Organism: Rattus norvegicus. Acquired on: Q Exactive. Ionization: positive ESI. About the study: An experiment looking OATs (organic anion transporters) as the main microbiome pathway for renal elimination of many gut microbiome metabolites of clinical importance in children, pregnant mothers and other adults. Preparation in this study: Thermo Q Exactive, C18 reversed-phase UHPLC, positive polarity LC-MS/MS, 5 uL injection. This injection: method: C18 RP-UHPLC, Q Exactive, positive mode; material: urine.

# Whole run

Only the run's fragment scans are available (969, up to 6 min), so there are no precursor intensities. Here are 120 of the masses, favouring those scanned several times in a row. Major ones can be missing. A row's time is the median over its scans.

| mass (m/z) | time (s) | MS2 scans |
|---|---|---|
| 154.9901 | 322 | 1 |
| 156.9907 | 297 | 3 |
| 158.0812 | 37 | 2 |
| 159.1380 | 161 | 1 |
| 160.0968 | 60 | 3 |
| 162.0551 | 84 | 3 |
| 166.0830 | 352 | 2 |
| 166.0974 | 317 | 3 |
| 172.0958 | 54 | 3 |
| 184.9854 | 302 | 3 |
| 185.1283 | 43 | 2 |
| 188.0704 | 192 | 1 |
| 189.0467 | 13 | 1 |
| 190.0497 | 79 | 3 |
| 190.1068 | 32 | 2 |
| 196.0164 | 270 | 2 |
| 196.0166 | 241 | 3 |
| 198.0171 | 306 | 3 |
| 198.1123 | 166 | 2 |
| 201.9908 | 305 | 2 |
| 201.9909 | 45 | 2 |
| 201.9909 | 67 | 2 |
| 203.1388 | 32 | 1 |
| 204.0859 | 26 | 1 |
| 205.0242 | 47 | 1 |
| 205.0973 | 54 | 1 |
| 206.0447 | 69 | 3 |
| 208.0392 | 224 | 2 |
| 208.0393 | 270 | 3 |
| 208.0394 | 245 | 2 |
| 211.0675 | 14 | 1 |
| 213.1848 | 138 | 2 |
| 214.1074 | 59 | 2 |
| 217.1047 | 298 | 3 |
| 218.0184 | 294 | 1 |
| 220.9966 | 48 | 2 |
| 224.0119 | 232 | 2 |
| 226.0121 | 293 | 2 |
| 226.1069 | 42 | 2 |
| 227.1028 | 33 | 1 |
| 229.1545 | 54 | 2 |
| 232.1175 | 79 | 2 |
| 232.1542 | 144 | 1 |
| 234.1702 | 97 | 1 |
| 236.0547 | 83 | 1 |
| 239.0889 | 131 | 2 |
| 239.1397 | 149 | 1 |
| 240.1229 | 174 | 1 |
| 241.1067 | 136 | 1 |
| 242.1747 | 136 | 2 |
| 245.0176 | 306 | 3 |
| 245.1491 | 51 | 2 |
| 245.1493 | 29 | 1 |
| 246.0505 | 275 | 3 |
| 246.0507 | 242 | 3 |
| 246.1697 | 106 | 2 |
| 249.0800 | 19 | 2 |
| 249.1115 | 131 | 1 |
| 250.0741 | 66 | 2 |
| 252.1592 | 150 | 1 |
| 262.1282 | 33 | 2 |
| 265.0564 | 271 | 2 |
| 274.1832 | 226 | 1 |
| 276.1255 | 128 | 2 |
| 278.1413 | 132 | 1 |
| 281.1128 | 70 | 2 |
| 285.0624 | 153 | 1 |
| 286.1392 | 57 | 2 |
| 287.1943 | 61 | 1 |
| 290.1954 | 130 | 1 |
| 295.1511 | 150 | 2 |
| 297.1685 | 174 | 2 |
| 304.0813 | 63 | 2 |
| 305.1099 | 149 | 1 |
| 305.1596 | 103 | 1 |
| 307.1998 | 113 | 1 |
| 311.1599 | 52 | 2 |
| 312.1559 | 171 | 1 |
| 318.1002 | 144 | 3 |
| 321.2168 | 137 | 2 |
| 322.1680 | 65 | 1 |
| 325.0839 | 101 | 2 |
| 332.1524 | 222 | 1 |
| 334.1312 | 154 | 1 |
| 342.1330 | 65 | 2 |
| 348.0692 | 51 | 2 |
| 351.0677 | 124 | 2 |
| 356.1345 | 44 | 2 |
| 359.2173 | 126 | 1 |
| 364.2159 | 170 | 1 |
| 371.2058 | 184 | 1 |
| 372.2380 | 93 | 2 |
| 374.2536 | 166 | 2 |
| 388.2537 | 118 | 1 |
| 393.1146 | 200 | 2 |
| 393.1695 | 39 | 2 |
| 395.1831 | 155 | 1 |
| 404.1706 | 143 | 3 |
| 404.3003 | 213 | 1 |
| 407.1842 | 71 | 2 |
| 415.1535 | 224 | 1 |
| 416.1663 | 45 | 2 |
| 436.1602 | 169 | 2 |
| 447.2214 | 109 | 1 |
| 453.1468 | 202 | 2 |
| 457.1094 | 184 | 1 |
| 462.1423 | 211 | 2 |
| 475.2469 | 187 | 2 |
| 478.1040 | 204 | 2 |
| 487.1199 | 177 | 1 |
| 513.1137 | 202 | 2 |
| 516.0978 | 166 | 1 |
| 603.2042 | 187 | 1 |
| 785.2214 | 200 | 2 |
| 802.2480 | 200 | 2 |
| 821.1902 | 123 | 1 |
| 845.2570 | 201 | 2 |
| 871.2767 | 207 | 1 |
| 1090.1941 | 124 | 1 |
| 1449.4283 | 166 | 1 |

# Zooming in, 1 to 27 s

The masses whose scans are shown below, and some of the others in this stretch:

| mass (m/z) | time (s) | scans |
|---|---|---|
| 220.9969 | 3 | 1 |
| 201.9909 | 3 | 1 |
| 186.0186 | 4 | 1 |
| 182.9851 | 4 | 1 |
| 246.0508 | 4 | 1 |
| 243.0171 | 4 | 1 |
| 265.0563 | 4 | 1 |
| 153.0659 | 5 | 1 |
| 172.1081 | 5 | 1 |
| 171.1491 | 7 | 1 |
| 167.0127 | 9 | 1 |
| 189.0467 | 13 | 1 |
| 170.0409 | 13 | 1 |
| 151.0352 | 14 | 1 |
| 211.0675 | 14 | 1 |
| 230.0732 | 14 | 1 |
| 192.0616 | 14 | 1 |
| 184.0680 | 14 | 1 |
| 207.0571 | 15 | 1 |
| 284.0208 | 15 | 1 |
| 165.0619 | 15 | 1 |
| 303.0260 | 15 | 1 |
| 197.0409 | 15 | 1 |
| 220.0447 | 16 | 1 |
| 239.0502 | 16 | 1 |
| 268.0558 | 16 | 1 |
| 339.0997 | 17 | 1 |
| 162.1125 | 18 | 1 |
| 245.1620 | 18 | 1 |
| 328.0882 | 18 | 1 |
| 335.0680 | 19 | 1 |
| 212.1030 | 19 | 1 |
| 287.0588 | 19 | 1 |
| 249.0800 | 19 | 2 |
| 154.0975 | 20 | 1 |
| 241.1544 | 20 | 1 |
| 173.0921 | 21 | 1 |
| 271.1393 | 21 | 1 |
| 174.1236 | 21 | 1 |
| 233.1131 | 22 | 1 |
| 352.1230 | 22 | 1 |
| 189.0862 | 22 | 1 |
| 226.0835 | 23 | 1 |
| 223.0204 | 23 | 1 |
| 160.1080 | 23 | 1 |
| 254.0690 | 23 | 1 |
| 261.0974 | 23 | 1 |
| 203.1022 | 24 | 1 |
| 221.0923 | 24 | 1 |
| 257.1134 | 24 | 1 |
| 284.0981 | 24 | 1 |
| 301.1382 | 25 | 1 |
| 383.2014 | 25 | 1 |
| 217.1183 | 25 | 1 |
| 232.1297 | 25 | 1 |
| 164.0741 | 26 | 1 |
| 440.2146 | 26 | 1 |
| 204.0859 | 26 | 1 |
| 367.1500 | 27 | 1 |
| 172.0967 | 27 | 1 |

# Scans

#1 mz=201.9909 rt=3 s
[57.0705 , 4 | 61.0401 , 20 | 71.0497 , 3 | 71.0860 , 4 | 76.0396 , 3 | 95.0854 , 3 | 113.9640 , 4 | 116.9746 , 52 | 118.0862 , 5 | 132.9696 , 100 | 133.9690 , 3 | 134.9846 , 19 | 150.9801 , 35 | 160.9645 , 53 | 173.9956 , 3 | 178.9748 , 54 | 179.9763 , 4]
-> Reads as inorganic or metal-containing ion.

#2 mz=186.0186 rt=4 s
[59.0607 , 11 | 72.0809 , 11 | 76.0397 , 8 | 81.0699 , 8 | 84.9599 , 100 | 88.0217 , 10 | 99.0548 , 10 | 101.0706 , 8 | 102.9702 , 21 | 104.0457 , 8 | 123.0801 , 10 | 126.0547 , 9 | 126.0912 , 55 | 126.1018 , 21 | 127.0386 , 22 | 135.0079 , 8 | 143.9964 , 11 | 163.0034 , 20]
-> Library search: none. No formula scored well. Low-mass fragments fit 76.0397 C2H6NO2+.

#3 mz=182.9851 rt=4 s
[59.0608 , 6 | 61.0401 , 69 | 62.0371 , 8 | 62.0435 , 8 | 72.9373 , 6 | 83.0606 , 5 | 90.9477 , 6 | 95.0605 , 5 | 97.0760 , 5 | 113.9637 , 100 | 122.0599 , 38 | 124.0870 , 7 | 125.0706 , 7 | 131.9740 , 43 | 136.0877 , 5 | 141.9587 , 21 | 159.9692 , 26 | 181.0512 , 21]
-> Reads as inorganic or metal-containing ion. A better scan would help confirm this.

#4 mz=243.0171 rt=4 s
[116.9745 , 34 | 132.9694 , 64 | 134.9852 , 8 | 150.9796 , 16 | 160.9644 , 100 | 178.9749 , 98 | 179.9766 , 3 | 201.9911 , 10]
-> Reads as inorganic or metal-containing ion.

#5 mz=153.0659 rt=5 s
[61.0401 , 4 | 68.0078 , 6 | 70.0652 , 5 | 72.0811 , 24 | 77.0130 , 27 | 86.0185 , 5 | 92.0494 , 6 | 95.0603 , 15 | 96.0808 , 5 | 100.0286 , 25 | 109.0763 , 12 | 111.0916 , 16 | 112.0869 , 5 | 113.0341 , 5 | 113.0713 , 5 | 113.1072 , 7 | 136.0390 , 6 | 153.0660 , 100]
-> Ion C7H9N2O2+, likely [M+H]+ of C7H8N2O2; structure open.

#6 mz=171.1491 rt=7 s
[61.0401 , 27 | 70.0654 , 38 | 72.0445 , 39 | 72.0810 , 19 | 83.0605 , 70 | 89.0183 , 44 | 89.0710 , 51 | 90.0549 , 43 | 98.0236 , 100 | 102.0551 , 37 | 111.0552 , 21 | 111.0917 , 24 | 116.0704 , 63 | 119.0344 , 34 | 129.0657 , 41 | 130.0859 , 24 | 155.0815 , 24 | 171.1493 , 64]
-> Tentative composition C9H19N2O+. A better scan would help confirm this. Some main peaks are unassigned, so the spectrum may be mixed.

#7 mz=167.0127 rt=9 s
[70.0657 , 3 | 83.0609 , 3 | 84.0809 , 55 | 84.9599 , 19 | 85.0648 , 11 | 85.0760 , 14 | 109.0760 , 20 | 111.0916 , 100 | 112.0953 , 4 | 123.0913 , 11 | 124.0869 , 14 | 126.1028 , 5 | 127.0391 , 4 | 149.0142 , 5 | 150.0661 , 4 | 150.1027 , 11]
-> Probably not a sample metabolite as such: calcium adduct ion, CaC5H7N2O2+. A better scan would help confirm this.

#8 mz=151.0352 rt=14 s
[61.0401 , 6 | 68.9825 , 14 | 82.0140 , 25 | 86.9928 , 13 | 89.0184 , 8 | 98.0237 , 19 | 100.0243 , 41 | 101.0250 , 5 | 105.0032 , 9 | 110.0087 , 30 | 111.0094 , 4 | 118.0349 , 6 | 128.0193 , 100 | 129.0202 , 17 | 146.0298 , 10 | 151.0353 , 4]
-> Probably not a sample metabolite as such: magnesium adduct ion, MgC5H7N2O2+.

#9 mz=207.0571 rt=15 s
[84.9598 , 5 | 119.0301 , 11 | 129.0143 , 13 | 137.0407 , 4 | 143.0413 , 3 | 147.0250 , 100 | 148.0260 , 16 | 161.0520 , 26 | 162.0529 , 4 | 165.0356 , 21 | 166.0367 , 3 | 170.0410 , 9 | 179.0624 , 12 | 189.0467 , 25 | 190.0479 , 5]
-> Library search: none. No formula scored well. Neutral losses: H2O to 189.0467, CO to 179.0624, CH2O2 to 161.0520.

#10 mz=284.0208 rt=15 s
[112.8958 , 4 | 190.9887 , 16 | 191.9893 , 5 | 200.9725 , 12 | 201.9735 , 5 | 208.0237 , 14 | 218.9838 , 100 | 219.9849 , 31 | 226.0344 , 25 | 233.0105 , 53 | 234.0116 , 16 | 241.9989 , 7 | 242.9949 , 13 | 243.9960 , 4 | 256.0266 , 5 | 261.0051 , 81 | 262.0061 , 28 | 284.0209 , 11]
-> Reads as metal adduct ion.

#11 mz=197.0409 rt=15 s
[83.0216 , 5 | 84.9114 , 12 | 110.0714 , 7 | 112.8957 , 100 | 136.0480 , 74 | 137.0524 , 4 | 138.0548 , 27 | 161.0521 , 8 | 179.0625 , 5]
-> Probably not a sample metabolite as such: magnesium adduct ion, MgC6H9N2O4+. A better scan would help confirm this.

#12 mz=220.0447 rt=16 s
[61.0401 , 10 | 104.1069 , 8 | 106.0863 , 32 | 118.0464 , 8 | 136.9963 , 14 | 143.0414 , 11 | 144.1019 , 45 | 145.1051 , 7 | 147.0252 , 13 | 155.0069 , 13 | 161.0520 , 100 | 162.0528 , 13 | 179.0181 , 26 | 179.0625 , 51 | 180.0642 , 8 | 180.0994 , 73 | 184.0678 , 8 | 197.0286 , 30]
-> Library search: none. No formula scored well.

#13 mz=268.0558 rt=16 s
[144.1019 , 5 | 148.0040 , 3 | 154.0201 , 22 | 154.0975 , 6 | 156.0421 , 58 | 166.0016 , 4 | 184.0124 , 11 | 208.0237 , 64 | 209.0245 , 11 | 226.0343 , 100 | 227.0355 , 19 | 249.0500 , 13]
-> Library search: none. Ranked ion formulas (unconfirmed): C10H10N3O6+, score 0.87. If right, neutral C10H9N3O6, [M+H]+. If C10H10N3O6+: fragment formulas: 226.0343 C9H8NO6+, 208.0237 C9H6NO5+.

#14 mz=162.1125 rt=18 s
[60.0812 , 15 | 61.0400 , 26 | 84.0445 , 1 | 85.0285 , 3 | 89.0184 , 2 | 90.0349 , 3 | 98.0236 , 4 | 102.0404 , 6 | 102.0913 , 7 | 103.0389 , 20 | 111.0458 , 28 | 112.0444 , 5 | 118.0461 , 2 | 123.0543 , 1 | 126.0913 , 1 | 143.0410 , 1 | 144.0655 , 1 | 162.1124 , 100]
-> Composition C7H16NO3+; not identified further.

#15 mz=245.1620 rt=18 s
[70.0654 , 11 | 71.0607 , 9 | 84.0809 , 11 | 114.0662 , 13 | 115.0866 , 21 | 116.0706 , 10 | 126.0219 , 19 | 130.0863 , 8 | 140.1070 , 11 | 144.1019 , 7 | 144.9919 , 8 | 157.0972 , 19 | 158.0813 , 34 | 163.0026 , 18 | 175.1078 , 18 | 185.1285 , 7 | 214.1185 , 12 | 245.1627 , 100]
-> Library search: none. No formula scored well. Low-mass fragments fit 158.0813 C7H12NO3+, 116.0706 C5H10NO2+, 115.0866 C5H11N2O+, 84.0809 C5H10N+, 71.0607 C3H7N2+, 70.0654 C4H8N+. Possible markers: 84.0809 (lysine or pipecolate immonium), 70.0654 (proline immonium).

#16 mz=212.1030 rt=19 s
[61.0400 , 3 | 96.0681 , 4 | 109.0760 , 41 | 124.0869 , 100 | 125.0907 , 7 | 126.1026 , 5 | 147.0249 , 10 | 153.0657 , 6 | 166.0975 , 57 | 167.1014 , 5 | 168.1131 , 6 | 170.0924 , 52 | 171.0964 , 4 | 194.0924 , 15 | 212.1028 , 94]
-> Level 3: C9H13N3O3 | [M+H]+ | N-Acetyl-3-methylhistidine or isomer | CC(=O)NC(Cc1cncn1C)C(=O)O. (Carboxylic acids and derivatives).
Annotated peaks:
212.1028 precursor
194.0924 C9H12N3O2+ loss of H2O
170.0924 C7H12N3O2+ loss of C2H2O
168.1131 C8H14N3O+ loss of CO2
166.0975 C8H12N3O+ loss of CH2O2
153.0657 C7H9N2O2+ loss of C2H5NO
126.1026 C6H12N3+ loss of C3H2O3
124.0869 C6H10N3+ loss of C3H4O3
109.0760 C6H9N2+

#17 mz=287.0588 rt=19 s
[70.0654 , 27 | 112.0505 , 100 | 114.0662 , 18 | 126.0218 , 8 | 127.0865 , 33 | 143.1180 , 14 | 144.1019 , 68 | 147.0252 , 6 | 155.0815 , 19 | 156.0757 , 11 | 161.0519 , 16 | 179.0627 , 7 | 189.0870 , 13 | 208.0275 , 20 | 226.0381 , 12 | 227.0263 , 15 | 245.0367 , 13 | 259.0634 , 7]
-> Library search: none. No formula scored well. Low-mass fragments fit 70.0654 C4H8N+. Possible markers: 70.0654 (proline immonium).

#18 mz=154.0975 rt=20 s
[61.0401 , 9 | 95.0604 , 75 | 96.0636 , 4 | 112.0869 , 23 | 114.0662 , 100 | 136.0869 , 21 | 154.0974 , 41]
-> [M+H]+ of C7H11N3O; best candidate, uncertain: N-Acetylhistamine, CC(=O)NCCc1c[nH]cn1.
Annotated peaks:
154.0974 precursor
136.0869 C7H10N3+ loss of H2O
114.0662 C4H8N3O+ loss of C3H4
112.0869 C5H10N3+ loss of C2H2O
95.0604 C5H7N2+ loss of C2H5NO
Candidates for C7H11N3O [M+H]+, with the chance of each:
53% N-Acetylhistamine, CC(=O)NCCc1c[nH]cn1
47% not listed

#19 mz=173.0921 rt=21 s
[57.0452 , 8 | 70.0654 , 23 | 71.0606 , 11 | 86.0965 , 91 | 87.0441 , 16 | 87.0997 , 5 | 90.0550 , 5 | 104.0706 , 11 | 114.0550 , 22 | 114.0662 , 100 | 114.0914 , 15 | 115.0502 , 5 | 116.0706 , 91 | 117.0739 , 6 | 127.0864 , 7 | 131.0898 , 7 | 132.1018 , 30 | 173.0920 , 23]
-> Ion C7H13N2O3+, likely [M+H]+ of C7H12N2O3; structure open.
Annotated peaks:
173.0920 precursor
127.0864 C6H11N2O+ loss of CH2O2
116.0706 C5H10NO2+ loss of C2H3NO
115.0502 C4H7N2O2+ loss of C3H6O
114.0914 C6H12NO+ loss of CHNO2
114.0550 C5H8NO2+ loss of C2H5NO
104.0706 C4H10NO2+ loss of C3H3NO
90.0550 C3H8NO2+ loss of C4H5NO
87.0441 C4H7O2+ loss of C3H6N2O
86.0965 C5H12N+ loss of C2HNO3
71.0606 C3H7N2+
70.0654 C4H8N+
57.0452 C2H5N2+
Candidates for C7H12N2O3 [M+H]+, with the chance of each:
17% Glycyl-L-proline, NCC(=O)N1CCCC1C(=O)O
83% not listed

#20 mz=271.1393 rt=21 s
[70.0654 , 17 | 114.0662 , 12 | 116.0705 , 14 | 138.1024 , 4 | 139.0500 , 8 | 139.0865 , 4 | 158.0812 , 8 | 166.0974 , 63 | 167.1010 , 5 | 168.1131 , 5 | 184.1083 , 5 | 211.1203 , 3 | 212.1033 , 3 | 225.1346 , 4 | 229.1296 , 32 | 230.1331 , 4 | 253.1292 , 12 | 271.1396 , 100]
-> Ion C11H19N4O4+, likely [M+H]+ of C11H18N4O4; structure open. Likely class: Carboxylic acids and derivatives.
Annotated peaks:
271.1396 precursor
253.1292 C11H17N4O3+ loss of H2O
229.1296 C9H17N4O3+ loss of C2H2O
225.1346 C10H17N4O2+ loss of CH2O2
212.1033 C9H14N3O3+ loss of C2H5NO
184.1083 C8H14N3O2+ loss of C3H5NO2
168.1131 C8H14N3O+
166.0974 C8H12N3O+
158.0812 C7H12NO3+
139.0865 C7H11N2O+
139.0500 C6H7N2O2+
138.1024 C7H12N3+
116.0705 C5H10NO2+
114.0662 C4H8N3O+
70.0654 C4H8N+
Candidates for C11H18N4O4 [M+H]+, with the chance of each:
20% CC(=O)NC(CCCN=C1NC(=O)C(C)N1)C(=O)O (in silico)
80% not listed

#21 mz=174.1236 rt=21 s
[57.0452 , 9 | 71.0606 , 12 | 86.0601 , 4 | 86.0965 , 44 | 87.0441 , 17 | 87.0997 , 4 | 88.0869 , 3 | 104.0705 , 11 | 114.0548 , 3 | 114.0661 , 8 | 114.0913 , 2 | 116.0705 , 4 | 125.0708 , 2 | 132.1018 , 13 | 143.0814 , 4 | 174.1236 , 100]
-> Ion C7H16N3O2+, likely [M+H]+ of C7H15N3O2; structure open. Likely class: Carboxylic acids and derivatives.
Annotated peaks:
174.1236 precursor
143.0814 C6H11N2O2+ loss of CH5N
132.1018 C6H14NO2+ loss of CH2N2
116.0705 C5H10NO2+ loss of C2H6N2
114.0913 C6H12NO+ loss of CH4N2O
114.0661 C4H8N3O+ loss of C3H8O
114.0548 C5H8NO2+ loss of C2H8N2
104.0705 C4H10NO2+ loss of C3H6N2
88.0869 C3H10N3+ loss of C4H6O2
87.0441 C4H7O2+ loss of C3H9N3
86.0965 C5H12N+ loss of C2H4N2O2
86.0601 C4H8NO+ loss of C3H8N2O
71.0606 C3H7N2+
57.0452 C2H5N2+
Candidates for C7H15N3O2 [M+H]+, with the chance of each:
15% N-amidino-leucine, CC(C)CC(NC(=N)N)C(=O)O
6% N-amidino-isoleucine, CCC(C)C(NC(=N)N)C(=O)O
5% CN=C(NC)NCCCC(=O)O (in silico)
4% CC(C)C(C(=O)O)N(C)C(=N)N (in silico)
70% not listed

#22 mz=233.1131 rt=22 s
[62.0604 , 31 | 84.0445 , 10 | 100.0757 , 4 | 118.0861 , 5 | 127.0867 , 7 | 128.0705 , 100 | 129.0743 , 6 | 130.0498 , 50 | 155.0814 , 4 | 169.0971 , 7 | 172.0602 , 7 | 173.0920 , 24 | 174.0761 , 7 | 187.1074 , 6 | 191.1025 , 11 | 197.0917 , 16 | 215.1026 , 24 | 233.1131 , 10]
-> Ion C9H17N2O5+, likely [M+H]+ of C9H16N2O5; structure open. Likely class: Carboxylic acids and derivatives.
Annotated peaks:
233.1131 precursor
215.1026 C9H15N2O4+ loss of H2O
197.0917 C9H13N2O3+ loss of 2 H2O
191.1025 C7H15N2O4+ loss of C2H2O
187.1074 C8H15N2O3+ loss of CH2O2
174.0761 C7H12NO4+ loss of C2H5NO
173.0920 C7H13N2O3+ loss of C2H4O2
172.0602 C7H10NO4+ loss of C2H7NO
169.0971 C8H13N2O2+ loss of CH2O2 + H2O
130.0498 C5H8NO3+
128.0705 C6H10NO2+
127.0867 C6H11N2O+
118.0861 C5H12NO2+
84.0445 C4H6NO+
62.0604 C2H8NO+
Candidates for C9H16N2O5 [M+H]+, with the chance of each:
19% 2-acetamido-5-(2-hydroxyethylamino)-5-oxopentanoic acid, CC(=O)NC(CCC(=O)NCCO)C(=O)O (in silico)
81% not listed

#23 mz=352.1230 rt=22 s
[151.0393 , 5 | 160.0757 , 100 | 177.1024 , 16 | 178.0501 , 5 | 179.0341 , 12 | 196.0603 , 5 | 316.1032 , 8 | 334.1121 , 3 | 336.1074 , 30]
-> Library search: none. No formula scored well.

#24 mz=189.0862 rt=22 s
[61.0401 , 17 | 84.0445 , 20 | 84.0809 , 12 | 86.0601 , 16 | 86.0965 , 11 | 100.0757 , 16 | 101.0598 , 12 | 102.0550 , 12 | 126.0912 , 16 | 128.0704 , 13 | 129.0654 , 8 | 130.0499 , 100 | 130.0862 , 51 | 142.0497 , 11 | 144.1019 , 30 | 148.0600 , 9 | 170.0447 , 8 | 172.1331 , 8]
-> Ion C7H13N2O4+, likely [M+H]+ of C7H12N2O4; structure open.
Annotated peaks:
148.0600 C5H10NO4+ loss of C2H3N
142.0497 C6H8NO3+ loss of CH5NO
130.0862 C6H12NO2+ loss of CHNO2
130.0499 C5H8NO3+ loss of C2H5NO
129.0654 C5H9N2O2+ loss of C2H4O2
128.0704 C6H10NO2+ loss of CH3NO2
102.0550 C4H8NO2+ loss of C3H5NO2
101.0598 C5H9O2+ loss of C2H4N2O2
100.0757 C5H10NO+ loss of C2H3NO3
86.0965 C5H12N+
86.0601 C4H8NO+
84.0809 C5H10N+
84.0445 C4H6NO+

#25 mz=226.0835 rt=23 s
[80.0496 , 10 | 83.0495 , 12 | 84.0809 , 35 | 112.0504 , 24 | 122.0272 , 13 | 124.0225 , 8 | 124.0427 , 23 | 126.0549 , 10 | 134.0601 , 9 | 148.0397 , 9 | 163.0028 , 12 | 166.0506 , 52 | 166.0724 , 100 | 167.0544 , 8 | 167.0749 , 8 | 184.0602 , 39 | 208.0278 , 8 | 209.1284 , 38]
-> Tentative composition C9H12N3O4+. The call may need more than this one scan.

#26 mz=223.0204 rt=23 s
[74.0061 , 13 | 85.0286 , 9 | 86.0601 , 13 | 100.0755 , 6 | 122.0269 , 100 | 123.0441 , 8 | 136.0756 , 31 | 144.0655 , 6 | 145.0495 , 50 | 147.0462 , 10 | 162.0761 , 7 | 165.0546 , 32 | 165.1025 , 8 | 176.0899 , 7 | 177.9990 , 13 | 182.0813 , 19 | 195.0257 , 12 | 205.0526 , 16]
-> Tentative composition C6H11N2O3S2+. The call may need more than this one scan.
Annotated peaks:
195.0257 C5H11N2O2S2+ loss of CO
177.9990 C5H8NO2S2+ loss of CH3NO
144.0655 C6H10NO3+ loss of HNS2
122.0269 C3H8NO2S+
100.0755 C5H10NO+
86.0601 C4H8NO+
85.0286 C4H5O2+
74.0061 C2H4NS+

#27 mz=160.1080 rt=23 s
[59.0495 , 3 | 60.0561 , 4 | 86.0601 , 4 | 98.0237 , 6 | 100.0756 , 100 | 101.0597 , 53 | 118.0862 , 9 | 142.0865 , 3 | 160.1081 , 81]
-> Ion C6H14N3O2+, likely [M+H]+ of C6H13N3O2; structure open.
Annotated peaks:
160.1081 precursor
118.0862 C5H12NO2+ loss of CH2N2
101.0597 C5H9O2+ loss of CH5N3
100.0756 C5H10NO+ loss of CH4N2O
Candidates for C6H13N3O2 [M+H]+, with the chance of each:
30% delta-guanidinovaleric acid, N=C(N)NCCCCC(=O)O
70% not listed

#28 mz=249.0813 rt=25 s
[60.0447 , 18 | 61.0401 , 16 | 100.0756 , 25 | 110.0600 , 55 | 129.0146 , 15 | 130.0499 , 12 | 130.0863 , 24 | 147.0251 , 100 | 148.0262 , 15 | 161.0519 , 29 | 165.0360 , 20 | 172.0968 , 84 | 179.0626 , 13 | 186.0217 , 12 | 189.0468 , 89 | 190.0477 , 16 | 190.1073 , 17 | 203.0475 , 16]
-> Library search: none. No formula scored well.

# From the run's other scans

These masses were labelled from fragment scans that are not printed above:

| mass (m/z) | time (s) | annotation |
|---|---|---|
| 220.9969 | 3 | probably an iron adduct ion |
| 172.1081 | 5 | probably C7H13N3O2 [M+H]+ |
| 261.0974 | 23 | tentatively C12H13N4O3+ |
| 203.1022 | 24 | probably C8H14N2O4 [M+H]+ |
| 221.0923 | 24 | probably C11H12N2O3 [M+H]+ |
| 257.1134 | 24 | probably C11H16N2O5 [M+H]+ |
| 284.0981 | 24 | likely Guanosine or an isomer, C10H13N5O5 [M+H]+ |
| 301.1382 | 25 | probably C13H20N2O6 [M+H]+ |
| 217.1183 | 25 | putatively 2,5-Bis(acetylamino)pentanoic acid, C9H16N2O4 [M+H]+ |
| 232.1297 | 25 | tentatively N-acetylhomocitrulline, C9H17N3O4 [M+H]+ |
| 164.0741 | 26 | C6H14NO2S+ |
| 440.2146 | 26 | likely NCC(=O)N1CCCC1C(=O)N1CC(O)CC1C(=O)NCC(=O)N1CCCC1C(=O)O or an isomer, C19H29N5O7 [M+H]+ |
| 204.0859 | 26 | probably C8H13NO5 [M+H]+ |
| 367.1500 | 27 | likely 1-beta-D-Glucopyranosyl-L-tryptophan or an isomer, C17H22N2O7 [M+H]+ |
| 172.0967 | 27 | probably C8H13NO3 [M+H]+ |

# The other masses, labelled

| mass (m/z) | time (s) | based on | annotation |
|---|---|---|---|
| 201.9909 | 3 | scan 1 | probably an inorganic or metal-containing ion |
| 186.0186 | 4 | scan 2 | unlabelled |
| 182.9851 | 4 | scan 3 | probably an inorganic or metal-containing ion |
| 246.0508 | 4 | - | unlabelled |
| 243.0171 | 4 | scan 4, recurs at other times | probably an inorganic or metal-containing ion (perhaps background, or a peak's tail) |
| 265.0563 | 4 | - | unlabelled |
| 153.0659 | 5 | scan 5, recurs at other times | probably C7H8N2O2 [M+H]+ (perhaps background, or a peak's tail) |
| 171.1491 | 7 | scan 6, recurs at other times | tentatively C9H19N2O+ (the spectrum may be mixed) (perhaps background, or a peak's tail) |
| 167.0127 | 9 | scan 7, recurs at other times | probably a calcium adduct ion (perhaps background, or a peak's tail) |
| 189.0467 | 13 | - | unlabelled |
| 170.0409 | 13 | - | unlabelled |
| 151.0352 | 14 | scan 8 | probably a magnesium adduct ion |
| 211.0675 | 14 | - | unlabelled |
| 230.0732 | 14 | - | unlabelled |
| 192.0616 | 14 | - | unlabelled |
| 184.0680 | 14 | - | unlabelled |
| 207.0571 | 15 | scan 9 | unlabelled |
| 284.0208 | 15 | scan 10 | probably a metal adduct ion |
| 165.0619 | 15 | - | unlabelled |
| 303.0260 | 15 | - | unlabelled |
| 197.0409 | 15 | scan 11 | probably a magnesium adduct ion |
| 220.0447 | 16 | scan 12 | unlabelled |
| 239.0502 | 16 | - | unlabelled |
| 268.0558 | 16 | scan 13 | unlabelled |
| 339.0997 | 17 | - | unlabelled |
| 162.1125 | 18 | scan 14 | probably C7H16NO3+ |
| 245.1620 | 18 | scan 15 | unlabelled |
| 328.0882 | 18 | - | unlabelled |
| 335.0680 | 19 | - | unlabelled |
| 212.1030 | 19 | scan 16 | tentatively N-Acetyl-3-methylhistidine or an isomer, C9H13N3O3 [M+H]+ |
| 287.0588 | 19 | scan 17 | unlabelled |
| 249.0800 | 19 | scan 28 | unlabelled |
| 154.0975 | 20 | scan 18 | tentatively N-Acetylhistamine, C7H11N3O [M+H]+ |
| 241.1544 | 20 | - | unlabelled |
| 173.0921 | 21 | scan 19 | probably C7H12N2O3 [M+H]+ |
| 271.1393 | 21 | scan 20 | probably C11H18N4O4 [M+H]+ |
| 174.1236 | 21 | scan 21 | probably C7H15N3O2 [M+H]+ |
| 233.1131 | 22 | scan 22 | probably C9H16N2O5 [M+H]+ |
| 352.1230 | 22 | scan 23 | unlabelled |
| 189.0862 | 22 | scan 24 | probably C7H12N2O4 [M+H]+ |
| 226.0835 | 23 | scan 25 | tentatively C9H12N3O4+ |
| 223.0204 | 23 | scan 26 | tentatively C6H11N2O3S2+ |
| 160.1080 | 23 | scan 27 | probably C6H13N3O2 [M+H]+ |
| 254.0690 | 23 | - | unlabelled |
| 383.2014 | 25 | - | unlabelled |